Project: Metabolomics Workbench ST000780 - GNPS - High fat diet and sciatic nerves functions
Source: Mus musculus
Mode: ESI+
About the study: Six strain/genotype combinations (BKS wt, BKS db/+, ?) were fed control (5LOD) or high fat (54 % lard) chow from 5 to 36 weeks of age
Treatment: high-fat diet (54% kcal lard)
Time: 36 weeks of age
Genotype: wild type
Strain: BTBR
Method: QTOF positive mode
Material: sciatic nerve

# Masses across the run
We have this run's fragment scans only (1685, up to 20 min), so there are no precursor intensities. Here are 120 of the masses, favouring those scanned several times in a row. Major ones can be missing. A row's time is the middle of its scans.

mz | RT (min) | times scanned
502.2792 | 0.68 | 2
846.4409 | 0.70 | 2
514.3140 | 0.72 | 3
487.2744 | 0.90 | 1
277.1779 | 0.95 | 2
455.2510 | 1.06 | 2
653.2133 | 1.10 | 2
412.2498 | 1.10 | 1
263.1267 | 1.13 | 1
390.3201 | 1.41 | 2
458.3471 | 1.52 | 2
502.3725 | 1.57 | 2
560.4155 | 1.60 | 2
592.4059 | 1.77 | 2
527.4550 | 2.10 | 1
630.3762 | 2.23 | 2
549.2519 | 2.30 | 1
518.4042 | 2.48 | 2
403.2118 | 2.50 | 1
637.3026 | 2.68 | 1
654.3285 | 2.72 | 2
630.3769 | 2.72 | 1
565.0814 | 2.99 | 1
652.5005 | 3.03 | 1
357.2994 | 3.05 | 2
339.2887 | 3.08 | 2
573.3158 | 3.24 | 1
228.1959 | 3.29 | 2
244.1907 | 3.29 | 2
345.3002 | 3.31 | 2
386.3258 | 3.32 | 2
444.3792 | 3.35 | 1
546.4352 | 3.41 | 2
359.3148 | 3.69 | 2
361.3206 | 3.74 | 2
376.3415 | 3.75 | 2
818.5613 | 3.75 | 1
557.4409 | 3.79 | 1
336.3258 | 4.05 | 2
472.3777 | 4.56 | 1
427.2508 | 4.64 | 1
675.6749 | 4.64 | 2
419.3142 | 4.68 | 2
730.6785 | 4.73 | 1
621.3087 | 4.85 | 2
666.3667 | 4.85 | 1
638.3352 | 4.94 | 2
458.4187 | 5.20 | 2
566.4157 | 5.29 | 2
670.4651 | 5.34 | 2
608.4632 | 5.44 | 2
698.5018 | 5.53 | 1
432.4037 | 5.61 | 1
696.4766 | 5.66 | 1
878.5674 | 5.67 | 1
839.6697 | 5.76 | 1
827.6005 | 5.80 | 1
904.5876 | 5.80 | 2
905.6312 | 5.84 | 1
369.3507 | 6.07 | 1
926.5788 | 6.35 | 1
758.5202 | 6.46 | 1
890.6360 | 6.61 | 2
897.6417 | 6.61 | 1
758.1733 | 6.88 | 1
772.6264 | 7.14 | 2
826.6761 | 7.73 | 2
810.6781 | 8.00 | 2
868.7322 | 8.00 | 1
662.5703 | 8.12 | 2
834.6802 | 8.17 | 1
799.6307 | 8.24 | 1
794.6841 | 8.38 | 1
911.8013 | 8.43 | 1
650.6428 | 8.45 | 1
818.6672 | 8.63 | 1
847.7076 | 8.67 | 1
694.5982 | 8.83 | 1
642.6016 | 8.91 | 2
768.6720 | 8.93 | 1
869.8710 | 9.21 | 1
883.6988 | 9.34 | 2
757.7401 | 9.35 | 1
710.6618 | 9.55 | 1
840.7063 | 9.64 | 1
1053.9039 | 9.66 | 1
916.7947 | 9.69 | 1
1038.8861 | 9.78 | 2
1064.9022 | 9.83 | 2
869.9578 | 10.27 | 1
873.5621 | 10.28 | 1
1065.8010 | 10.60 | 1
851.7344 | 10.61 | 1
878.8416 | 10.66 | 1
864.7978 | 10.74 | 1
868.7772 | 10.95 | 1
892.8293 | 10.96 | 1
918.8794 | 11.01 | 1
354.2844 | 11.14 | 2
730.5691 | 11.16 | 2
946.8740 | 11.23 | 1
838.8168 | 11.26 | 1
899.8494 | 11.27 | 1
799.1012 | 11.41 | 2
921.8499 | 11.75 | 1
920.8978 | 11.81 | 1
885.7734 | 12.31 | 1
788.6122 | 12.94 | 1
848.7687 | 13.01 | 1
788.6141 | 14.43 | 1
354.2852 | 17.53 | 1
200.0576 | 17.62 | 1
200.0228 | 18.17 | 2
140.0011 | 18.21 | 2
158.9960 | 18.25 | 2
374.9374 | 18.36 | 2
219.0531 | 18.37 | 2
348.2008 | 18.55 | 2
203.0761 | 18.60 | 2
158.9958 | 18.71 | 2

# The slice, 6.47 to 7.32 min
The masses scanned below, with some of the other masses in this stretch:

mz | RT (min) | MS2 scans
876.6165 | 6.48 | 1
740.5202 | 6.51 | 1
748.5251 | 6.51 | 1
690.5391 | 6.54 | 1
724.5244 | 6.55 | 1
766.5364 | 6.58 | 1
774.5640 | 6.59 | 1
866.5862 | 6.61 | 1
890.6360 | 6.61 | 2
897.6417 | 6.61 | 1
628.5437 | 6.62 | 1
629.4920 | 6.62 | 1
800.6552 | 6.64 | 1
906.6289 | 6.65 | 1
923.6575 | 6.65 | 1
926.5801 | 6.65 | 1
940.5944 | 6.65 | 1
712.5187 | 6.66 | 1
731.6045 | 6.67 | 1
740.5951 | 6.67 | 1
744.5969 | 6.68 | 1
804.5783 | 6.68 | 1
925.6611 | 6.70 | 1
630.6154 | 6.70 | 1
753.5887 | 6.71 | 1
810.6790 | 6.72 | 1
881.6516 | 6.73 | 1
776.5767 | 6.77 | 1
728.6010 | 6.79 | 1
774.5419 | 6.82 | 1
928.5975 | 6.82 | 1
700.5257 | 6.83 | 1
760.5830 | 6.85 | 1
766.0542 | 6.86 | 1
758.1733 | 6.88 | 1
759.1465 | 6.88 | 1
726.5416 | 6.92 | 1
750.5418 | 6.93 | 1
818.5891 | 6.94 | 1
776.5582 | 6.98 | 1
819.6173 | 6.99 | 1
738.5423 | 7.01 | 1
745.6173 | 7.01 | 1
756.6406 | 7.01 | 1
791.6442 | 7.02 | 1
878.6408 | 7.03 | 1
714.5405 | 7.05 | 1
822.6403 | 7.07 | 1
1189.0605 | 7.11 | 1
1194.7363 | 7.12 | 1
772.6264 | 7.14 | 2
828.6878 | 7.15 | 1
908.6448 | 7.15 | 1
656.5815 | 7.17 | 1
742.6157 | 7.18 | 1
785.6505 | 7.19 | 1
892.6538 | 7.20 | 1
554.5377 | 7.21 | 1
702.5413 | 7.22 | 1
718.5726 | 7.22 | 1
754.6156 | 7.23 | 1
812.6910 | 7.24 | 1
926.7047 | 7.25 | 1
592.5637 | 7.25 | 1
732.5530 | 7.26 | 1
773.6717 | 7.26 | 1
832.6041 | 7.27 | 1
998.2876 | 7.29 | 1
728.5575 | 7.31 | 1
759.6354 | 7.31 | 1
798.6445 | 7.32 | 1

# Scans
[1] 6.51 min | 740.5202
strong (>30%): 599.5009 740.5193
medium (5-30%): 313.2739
Ion formula C41H75NO8P+; adduct and structure open. Confidence 1.00. Likely class: Glycerophospholipids.
Peak formulas, by exact mass:
313.2739 C19H37O3+
599.5009 C39H67O4+
740.5193 C41H75NO8P+ (precursor)

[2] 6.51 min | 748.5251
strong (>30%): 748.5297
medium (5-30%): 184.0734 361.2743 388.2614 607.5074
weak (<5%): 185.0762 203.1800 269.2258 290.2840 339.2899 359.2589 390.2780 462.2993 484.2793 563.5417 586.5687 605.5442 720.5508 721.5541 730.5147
Ion formula C43H75NO7P+; adduct and structure open. Confidence 1.00.
Peak formulas, by exact mass:
184.0734 C5H15NO4P+
203.1800 C15H23+
359.2589 C23H35O3+
361.2743 C23H37O3+
484.2793 C25H43NO6P+
563.5417 C37H71O3+
730.5147 C43H73NO6P+ (H2O lost)
748.5297 C43H75NO7P+ (precursor)

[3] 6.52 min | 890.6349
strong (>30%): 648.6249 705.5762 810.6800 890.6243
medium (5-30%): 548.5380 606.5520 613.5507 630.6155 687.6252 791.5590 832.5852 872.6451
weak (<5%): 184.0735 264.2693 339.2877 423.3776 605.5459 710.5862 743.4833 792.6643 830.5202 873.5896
C48H92NO11S+; most likely C48H91NO11S as [M+H]+. No structure assigned. Confidence 0.96.
Peak formulas, by exact mass:
339.2877 C21H39O3+
548.5380 C36H70NO2+
630.6155 C42H80NO2+
687.6252 C45H83O4+
810.6800 C48H92NO8+ (SO3 lost)

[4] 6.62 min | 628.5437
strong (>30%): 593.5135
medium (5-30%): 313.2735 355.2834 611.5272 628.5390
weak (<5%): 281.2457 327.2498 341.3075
Best ion formula, uncertain: C37H74NO6+.
Peak formulas, by exact mass:
313.2735 C19H37O3+
355.2834 C21H39O4+
593.5135 C37H69O5+ (H2O + NH3 lost)
611.5272 C37H71O6+ (NH3 lost)

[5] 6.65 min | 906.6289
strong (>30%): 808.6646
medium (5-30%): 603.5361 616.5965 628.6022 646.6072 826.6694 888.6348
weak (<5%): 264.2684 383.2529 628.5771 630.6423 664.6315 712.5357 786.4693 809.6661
C48H92NO12S+; most likely C48H91NO12S as [M+H]+. No structure assigned. Confidence 0.97. Likely class: Sphingolipids.
Peak formulas, by exact mass:
264.2684 C18H34N+
808.6646 C48H90NO8+ (H2O4S lost)

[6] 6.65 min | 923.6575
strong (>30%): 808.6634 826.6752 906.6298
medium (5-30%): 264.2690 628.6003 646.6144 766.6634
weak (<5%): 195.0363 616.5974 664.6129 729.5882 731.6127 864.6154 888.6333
Elutes with scan 5, and the two masses fit one molecule, C48H91NO12S, as [M+H]+ there and [M+NH4]+ here. A weak lead: SHexCer 42:2;O3, C48H91NO12S, [M+NH4]+. Another ion of the same compound would help confirm this. Confidence 0.55.
Peak formulas, by exact mass:
264.2690 C18H34N+
646.6144 C42H80NO3+
826.6752 C48H92NO9+ (H3NO3S lost)
906.6298 C48H92NO12S+ (NH3 lost)

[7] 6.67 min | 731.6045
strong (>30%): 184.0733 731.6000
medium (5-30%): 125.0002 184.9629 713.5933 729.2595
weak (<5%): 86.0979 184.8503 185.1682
SM 36:1;O2, C41H83N2O6P, [M+H]+; sphingomyelin by its class-specific fragments. Only the total of carbons and double bonds is known.
Peak formulas, by exact mass:
125.0002 C2H6O4P+
184.0733 C5H15NO4P+
713.5933 C41H82N2O5P+ (H2O lost)
731.6000 C41H84N2O6P+ (precursor)

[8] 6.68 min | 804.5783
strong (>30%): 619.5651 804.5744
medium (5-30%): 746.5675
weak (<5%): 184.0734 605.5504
C43H83NO10P+; most likely C43H82NO10P as [M+H]+. No structure assigned. Confidence 1.00.
Peak formulas, by exact mass:
605.5504 C39H73O4+
619.5651 C40H75O4+
746.5675 C41H81NO8P+ (C2H2O2 lost)
804.5744 C43H83NO10P+ (precursor)

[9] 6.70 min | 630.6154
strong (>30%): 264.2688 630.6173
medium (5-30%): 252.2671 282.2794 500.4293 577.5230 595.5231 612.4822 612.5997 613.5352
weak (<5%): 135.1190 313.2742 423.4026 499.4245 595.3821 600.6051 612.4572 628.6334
Ion formula C42H80NO2+; adduct and structure open. Confidence 0.96.
Peak formulas, by exact mass:
252.2671 C17H34N+
264.2688 C18H34N+
282.2794 C18H36NO+
600.6051 C41H78NO+ (CH2O lost)
630.6173 C42H80NO2+ (precursor)

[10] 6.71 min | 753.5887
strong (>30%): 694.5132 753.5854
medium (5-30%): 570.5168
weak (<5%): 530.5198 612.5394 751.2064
Appears at about the same time as scan 7, and the two masses fit one molecule, C41H83N2O6P, as [M+H]+ there and [M+Na]+ here. Lipid SM 36:1;O2 (C41H83N2O6P, [M+Na]+); chains and positions are not fixed. Confidence 0.95.
Peak formulas, by exact mass:
694.5132 C38H74NNaO6P+ (C3H9N lost)
753.5854 C41H83N2NaO6P+ (precursor)

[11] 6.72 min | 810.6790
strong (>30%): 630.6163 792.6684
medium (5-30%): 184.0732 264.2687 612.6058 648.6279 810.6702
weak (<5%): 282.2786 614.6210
Ion formula C48H92NO8+; adduct and structure open. Confidence 1.00. Likely class: Sphingolipids.
Peak formulas, by exact mass:
264.2687 C18H34N+
612.6058 C42H78NO+
630.6163 C42H80NO2+
648.6279 C42H82NO3+
792.6684 C48H90NO7+ (H2O lost)

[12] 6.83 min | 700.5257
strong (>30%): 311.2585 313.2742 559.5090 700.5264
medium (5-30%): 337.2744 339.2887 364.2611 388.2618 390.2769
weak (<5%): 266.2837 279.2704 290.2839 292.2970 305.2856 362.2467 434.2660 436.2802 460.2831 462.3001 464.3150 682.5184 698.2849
C39H75NO7P+; most likely C39H74NO7P as [M+H]+. No structure assigned. Confidence 0.91. Likely class: Glycerophospholipids. This scan alone may not settle the call.
Peak formulas, by exact mass:
311.2585 C19H35O3+
313.2742 C19H37O3+
337.2744 C21H37O3+
339.2887 C21H39O3+
364.2611 C18H39NO4P+
388.2618 C20H39NO4P+
390.2769 C20H41NO4P+
434.2660 C21H41NO6P+
436.2802 C21H43NO6P+
460.2831 C23H43NO6P+
559.5090 C37H67O3+
682.5184 C39H73NO6P+ (H2O lost)
700.5264 C39H75NO7P+ (precursor)

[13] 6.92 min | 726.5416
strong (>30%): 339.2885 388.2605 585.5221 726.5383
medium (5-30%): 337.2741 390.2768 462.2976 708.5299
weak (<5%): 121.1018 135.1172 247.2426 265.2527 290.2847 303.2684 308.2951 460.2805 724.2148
C41H77NO7P+; most likely C41H76NO7P as [M+H]+. No structure assigned. Confidence 0.99.
Peak formulas, by exact mass:
265.2527 C18H33O+
290.2847 C20H36N+
337.2741 C21H37O3+
339.2885 C21H39O3+
388.2605 C20H39NO4P+
462.2976 C23H45NO6P+
585.5221 C39H69O3+
708.5299 C41H75NO6P+ (H2O lost)
726.5383 C41H77NO7P+ (precursor)

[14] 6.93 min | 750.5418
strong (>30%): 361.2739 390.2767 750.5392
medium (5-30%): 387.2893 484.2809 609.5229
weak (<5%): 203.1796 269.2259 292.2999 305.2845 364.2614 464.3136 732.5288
C43H77NO7P+; most likely C43H76NO7P as [M+H]+. No structure assigned. Confidence 0.99.
Peak formulas, by exact mass:
203.1796 C15H23+
292.2999 C20H38N+
361.2739 C23H37O3+
387.2893 C25H39O3+
390.2767 C20H41NO4P+
484.2809 C25H43NO6P+
732.5288 C43H75NO6P+ (H2O lost)
750.5392 C43H77NO7P+ (precursor)

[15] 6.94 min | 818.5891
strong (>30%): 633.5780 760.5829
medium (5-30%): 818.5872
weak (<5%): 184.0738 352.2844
Lipid: PS 38:1 (C44H84NO10P, [M+H]+). Sum composition; the individual chains are not resolved.
Peak formulas, by exact mass:
633.5780 C41H77O4+
760.5829 C42H83NO8P+ (C2H2O2 lost)
818.5872 C44H85NO10P+ (precursor)

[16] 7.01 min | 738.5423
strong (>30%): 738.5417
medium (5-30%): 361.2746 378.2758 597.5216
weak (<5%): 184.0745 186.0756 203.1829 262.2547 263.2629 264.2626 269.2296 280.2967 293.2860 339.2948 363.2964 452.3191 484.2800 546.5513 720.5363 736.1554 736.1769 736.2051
Ion formula C42H77NO7P+; adduct and structure open. Confidence 1.00.
Peak formulas, by exact mass:
184.0745 C5H15NO4P+
361.2746 C23H37O3+
378.2758 C19H41NO4P+
484.2800 C25H43NO6P+
597.5216 C40H69O3+
738.5417 C42H77NO7P+ (precursor)

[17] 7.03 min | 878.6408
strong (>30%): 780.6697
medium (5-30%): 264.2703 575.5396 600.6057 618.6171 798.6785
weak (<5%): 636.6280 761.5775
C47H92NO11S+; most likely C47H91NO11S as [M+H]+. No structure assigned. Confidence 0.98. Likely class: Sphingolipids.
Peak formulas, by exact mass:
264.2703 C18H34N+
575.5396 C38H71O3+
600.6057 C41H78NO+
618.6171 C41H80NO2+
780.6697 C47H90NO7+ (H2O4S lost)
798.6785 C47H92NO8+ (SO3 lost)

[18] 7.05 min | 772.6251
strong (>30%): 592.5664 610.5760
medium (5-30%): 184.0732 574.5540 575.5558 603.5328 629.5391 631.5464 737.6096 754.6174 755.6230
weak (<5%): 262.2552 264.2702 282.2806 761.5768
C44H86NO9+; most likely C44H85NO9 as [M+H]+. No structure assigned. Confidence 0.97.
Peak formulas, by exact mass:
574.5540 C38H72NO2+
575.5558 C42H71+
592.5664 C38H74NO3+
610.5760 C38H76NO4+
629.5391 C37H73O7+
754.6174 C44H84NO8+ (H2O lost)

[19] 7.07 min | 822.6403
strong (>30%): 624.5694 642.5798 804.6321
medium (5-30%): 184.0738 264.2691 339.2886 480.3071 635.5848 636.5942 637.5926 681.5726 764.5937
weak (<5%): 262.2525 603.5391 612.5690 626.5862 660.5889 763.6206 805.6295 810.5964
Lipid HexCer 42:4;O3 (C48H87NO9, [M+H]+); chains and positions are not fixed. Confidence 0.96.
Peak formulas, by exact mass:
264.2691 C18H34N+
339.2886 C21H39O3+
624.5694 C42H74NO2+
636.5942 C40H78NO4+
637.5926 C44H77O2+
804.6321 C48H86NO8+ (H2O lost)

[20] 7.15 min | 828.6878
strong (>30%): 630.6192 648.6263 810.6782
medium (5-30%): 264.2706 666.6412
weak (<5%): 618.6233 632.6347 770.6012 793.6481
Ion formula C48H94NO9+; adduct and structure open. Confidence 1.00. Likely class: Sphingolipids.
Peak formulas, by exact mass:
630.6192 C42H80NO2+
648.6263 C42H82NO3+
666.6412 C42H84NO4+
810.6782 C48H92NO8+ (H2O lost)

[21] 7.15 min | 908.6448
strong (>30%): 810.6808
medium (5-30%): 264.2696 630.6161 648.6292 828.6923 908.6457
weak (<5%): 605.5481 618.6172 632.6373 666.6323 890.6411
C48H94NO12S+; most likely C48H93NO12S as [M+H]+. No structure assigned. Confidence 0.98.
Peak formulas, by exact mass:
264.2696 C18H34N+
630.6161 C42H80NO2+
648.6292 C42H82NO3+
810.6808 C48H92NO8+ (H2O4S lost)
828.6923 C48H94NO9+ (SO3 lost)
890.6411 C48H92NO11S+ (H2O lost)
908.6457 C48H94NO12S+ (precursor)

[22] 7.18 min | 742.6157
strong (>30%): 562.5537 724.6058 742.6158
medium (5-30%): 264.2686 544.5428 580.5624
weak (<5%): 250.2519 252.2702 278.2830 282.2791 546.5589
Lipid HexCer 37:1;O2 (C43H83NO8, [M+H]+); chains and positions are not fixed. Confidence 0.99.
Peak formulas, by exact mass:
264.2686 C18H34N+
544.5428 C37H70NO+
562.5537 C37H72NO2+
724.6058 C43H82NO7+ (H2O lost)
742.6158 C43H84NO8+ (precursor)

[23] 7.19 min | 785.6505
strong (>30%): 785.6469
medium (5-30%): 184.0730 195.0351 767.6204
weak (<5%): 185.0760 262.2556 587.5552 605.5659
sphingomyelin; SM 40:2;O2; C45H89N2O6P; [M+H]+. Only the total of carbons and double bonds is known.
Peak formulas, by exact mass:
184.0730 C5H15NO4P+
767.6204 C45H86NO6P+•
785.6469 C45H90N2O6P+ (precursor)

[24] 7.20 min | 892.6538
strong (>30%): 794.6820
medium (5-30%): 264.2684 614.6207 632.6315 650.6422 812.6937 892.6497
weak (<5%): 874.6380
Ion formula C48H94NO11S+; adduct and structure open. Confidence 0.99.
Peak formulas, by exact mass:
264.2684 C18H34N+
614.6207 C42H80NO+
632.6315 C42H82NO2+
650.6422 C42H84NO3+
794.6820 C48H92NO7+ (H2O4S lost)
812.6937 C48H94NO8+ (SO3 lost)
892.6497 C48H94NO11S+ (precursor)

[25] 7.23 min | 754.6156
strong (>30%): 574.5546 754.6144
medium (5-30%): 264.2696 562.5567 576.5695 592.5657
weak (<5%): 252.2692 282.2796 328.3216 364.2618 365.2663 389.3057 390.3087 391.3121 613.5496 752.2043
hexosylceramide; HexCer 18:1;O2/20:1; C44H83NO8; [M+H]+.
Peak formulas, by exact mass:
252.2692 C17H34N+
264.2696 C18H34N+
282.2796 C18H36NO+
328.3216 C20H42NO2+
562.5567 C37H72NO2+
574.5546 C38H72NO2+
576.5695 C38H74NO2+
592.5657 C38H74NO3+
754.6144 C44H84NO8+ (precursor)

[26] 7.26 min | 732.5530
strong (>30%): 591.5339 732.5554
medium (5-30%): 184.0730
Ion formula C40H79NO8P+; adduct and structure open. Confidence 0.99.
Peak formulas, by exact mass:
184.0730 C5H15NO4P+
591.5339 C38H71O4+
732.5554 C40H79NO8P+ (precursor)

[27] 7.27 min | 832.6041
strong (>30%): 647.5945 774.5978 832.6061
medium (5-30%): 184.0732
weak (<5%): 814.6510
Level 3: PS 39:1 | C45H86NO10P | [M+H]+. Sum composition; the individual chains are not resolved.
Peak formulas, by exact mass:
647.5945 C42H79O4+
774.5978 C43H85NO8P+ (C2H2O2 lost)
832.6061 C45H87NO10P+ (precursor)

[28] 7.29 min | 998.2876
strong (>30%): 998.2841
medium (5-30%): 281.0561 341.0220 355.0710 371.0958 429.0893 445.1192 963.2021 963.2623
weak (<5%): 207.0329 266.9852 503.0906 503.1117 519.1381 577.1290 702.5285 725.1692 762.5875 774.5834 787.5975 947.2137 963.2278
Reads as siloxane background ion. Confidence 0.95.

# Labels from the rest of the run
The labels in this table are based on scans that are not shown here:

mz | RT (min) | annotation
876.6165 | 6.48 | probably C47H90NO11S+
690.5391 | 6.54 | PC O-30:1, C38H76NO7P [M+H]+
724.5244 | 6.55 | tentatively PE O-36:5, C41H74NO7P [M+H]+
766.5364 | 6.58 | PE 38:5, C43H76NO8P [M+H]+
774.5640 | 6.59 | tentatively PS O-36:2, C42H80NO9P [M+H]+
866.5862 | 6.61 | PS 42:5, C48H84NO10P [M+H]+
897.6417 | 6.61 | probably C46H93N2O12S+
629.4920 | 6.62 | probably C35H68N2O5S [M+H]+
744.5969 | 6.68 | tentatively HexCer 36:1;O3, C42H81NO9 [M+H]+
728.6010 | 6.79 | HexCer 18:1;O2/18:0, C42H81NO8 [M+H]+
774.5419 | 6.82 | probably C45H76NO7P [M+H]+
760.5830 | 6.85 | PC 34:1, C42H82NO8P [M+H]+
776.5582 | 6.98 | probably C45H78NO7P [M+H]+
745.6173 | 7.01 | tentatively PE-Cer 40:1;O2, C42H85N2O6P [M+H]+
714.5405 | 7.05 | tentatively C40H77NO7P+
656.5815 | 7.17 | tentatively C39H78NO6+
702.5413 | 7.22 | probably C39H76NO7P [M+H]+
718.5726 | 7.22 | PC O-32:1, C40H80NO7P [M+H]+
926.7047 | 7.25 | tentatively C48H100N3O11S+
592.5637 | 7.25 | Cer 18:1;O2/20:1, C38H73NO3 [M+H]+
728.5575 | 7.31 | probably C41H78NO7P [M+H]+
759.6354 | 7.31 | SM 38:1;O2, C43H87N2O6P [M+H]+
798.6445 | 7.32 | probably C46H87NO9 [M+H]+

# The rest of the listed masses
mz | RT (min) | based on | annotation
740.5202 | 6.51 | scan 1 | C41H75NO8P+
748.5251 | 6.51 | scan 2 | C43H75NO7P+
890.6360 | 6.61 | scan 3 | probably C48H91NO11S [M+H]+
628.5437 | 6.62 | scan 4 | tentatively C37H74NO6+
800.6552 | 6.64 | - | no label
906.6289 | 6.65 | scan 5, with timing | probably [M+H]+ of the molecule that gives 923.6575 (tentatively SHexCer 42:2;O3)
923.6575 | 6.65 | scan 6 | tentatively SHexCer 42:2;O3, C48H91NO12S [M+NH4]+
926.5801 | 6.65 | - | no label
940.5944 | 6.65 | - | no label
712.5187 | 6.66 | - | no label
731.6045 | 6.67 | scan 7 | SM 36:1;O2, C41H83N2O6P [M+H]+
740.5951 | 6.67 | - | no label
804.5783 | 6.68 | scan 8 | probably C43H82NO10P [M+H]+
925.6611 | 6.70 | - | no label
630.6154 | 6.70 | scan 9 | C42H80NO2+
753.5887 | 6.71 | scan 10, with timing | probably [M+Na]+ of the molecule that gives 731.6045 (SM 36:1;O2)
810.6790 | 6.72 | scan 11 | C48H92NO8+
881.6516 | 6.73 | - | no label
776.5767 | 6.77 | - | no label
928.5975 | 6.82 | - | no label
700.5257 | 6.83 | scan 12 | probably C39H74NO7P [M+H]+
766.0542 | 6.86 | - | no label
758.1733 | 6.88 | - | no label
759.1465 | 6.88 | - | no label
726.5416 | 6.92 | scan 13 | probably C41H76NO7P [M+H]+
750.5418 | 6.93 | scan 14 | probably C43H76NO7P [M+H]+
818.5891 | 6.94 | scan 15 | PS 38:1, C44H84NO10P [M+H]+
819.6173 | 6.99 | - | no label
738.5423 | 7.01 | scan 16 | C42H77NO7P+
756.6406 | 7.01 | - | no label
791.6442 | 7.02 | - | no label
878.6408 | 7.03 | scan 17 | probably C47H91NO11S [M+H]+
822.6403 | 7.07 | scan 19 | HexCer 42:4;O3, C48H87NO9 [M+H]+
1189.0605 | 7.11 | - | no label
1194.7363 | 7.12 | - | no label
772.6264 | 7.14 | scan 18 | probably C44H85NO9 [M+H]+
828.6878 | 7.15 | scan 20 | C48H94NO9+
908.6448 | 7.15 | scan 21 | probably C48H93NO12S [M+H]+
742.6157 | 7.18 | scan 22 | HexCer 37:1;O2, C43H83NO8 [M+H]+
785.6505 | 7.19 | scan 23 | SM 40:2;O2, C45H89N2O6P [M+H]+
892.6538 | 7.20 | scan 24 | C48H94NO11S+
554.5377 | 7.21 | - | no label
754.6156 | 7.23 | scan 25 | HexCer 18:1;O2/20:1, C44H83NO8 [M+H]+
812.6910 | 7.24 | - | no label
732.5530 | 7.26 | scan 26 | C40H79NO8P+
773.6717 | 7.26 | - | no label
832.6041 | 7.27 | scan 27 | PS 39:1, C45H86NO10P [M+H]+
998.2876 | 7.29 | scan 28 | probably a siloxane background ion

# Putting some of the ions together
- At 6.65 min, 2 masses probably come from one molecule, tentatively SHexCer 42:2;O3 (C48H91NO12S): 923.6575 [M+NH4]+ and 906.6289 [M+H]+.
- At 6.67 min, 2 masses probably come from one molecule, SM 36:1;O2 (C41H83N2O6P): 731.6045 [M+H]+ and 753.5887 [M+Na]+.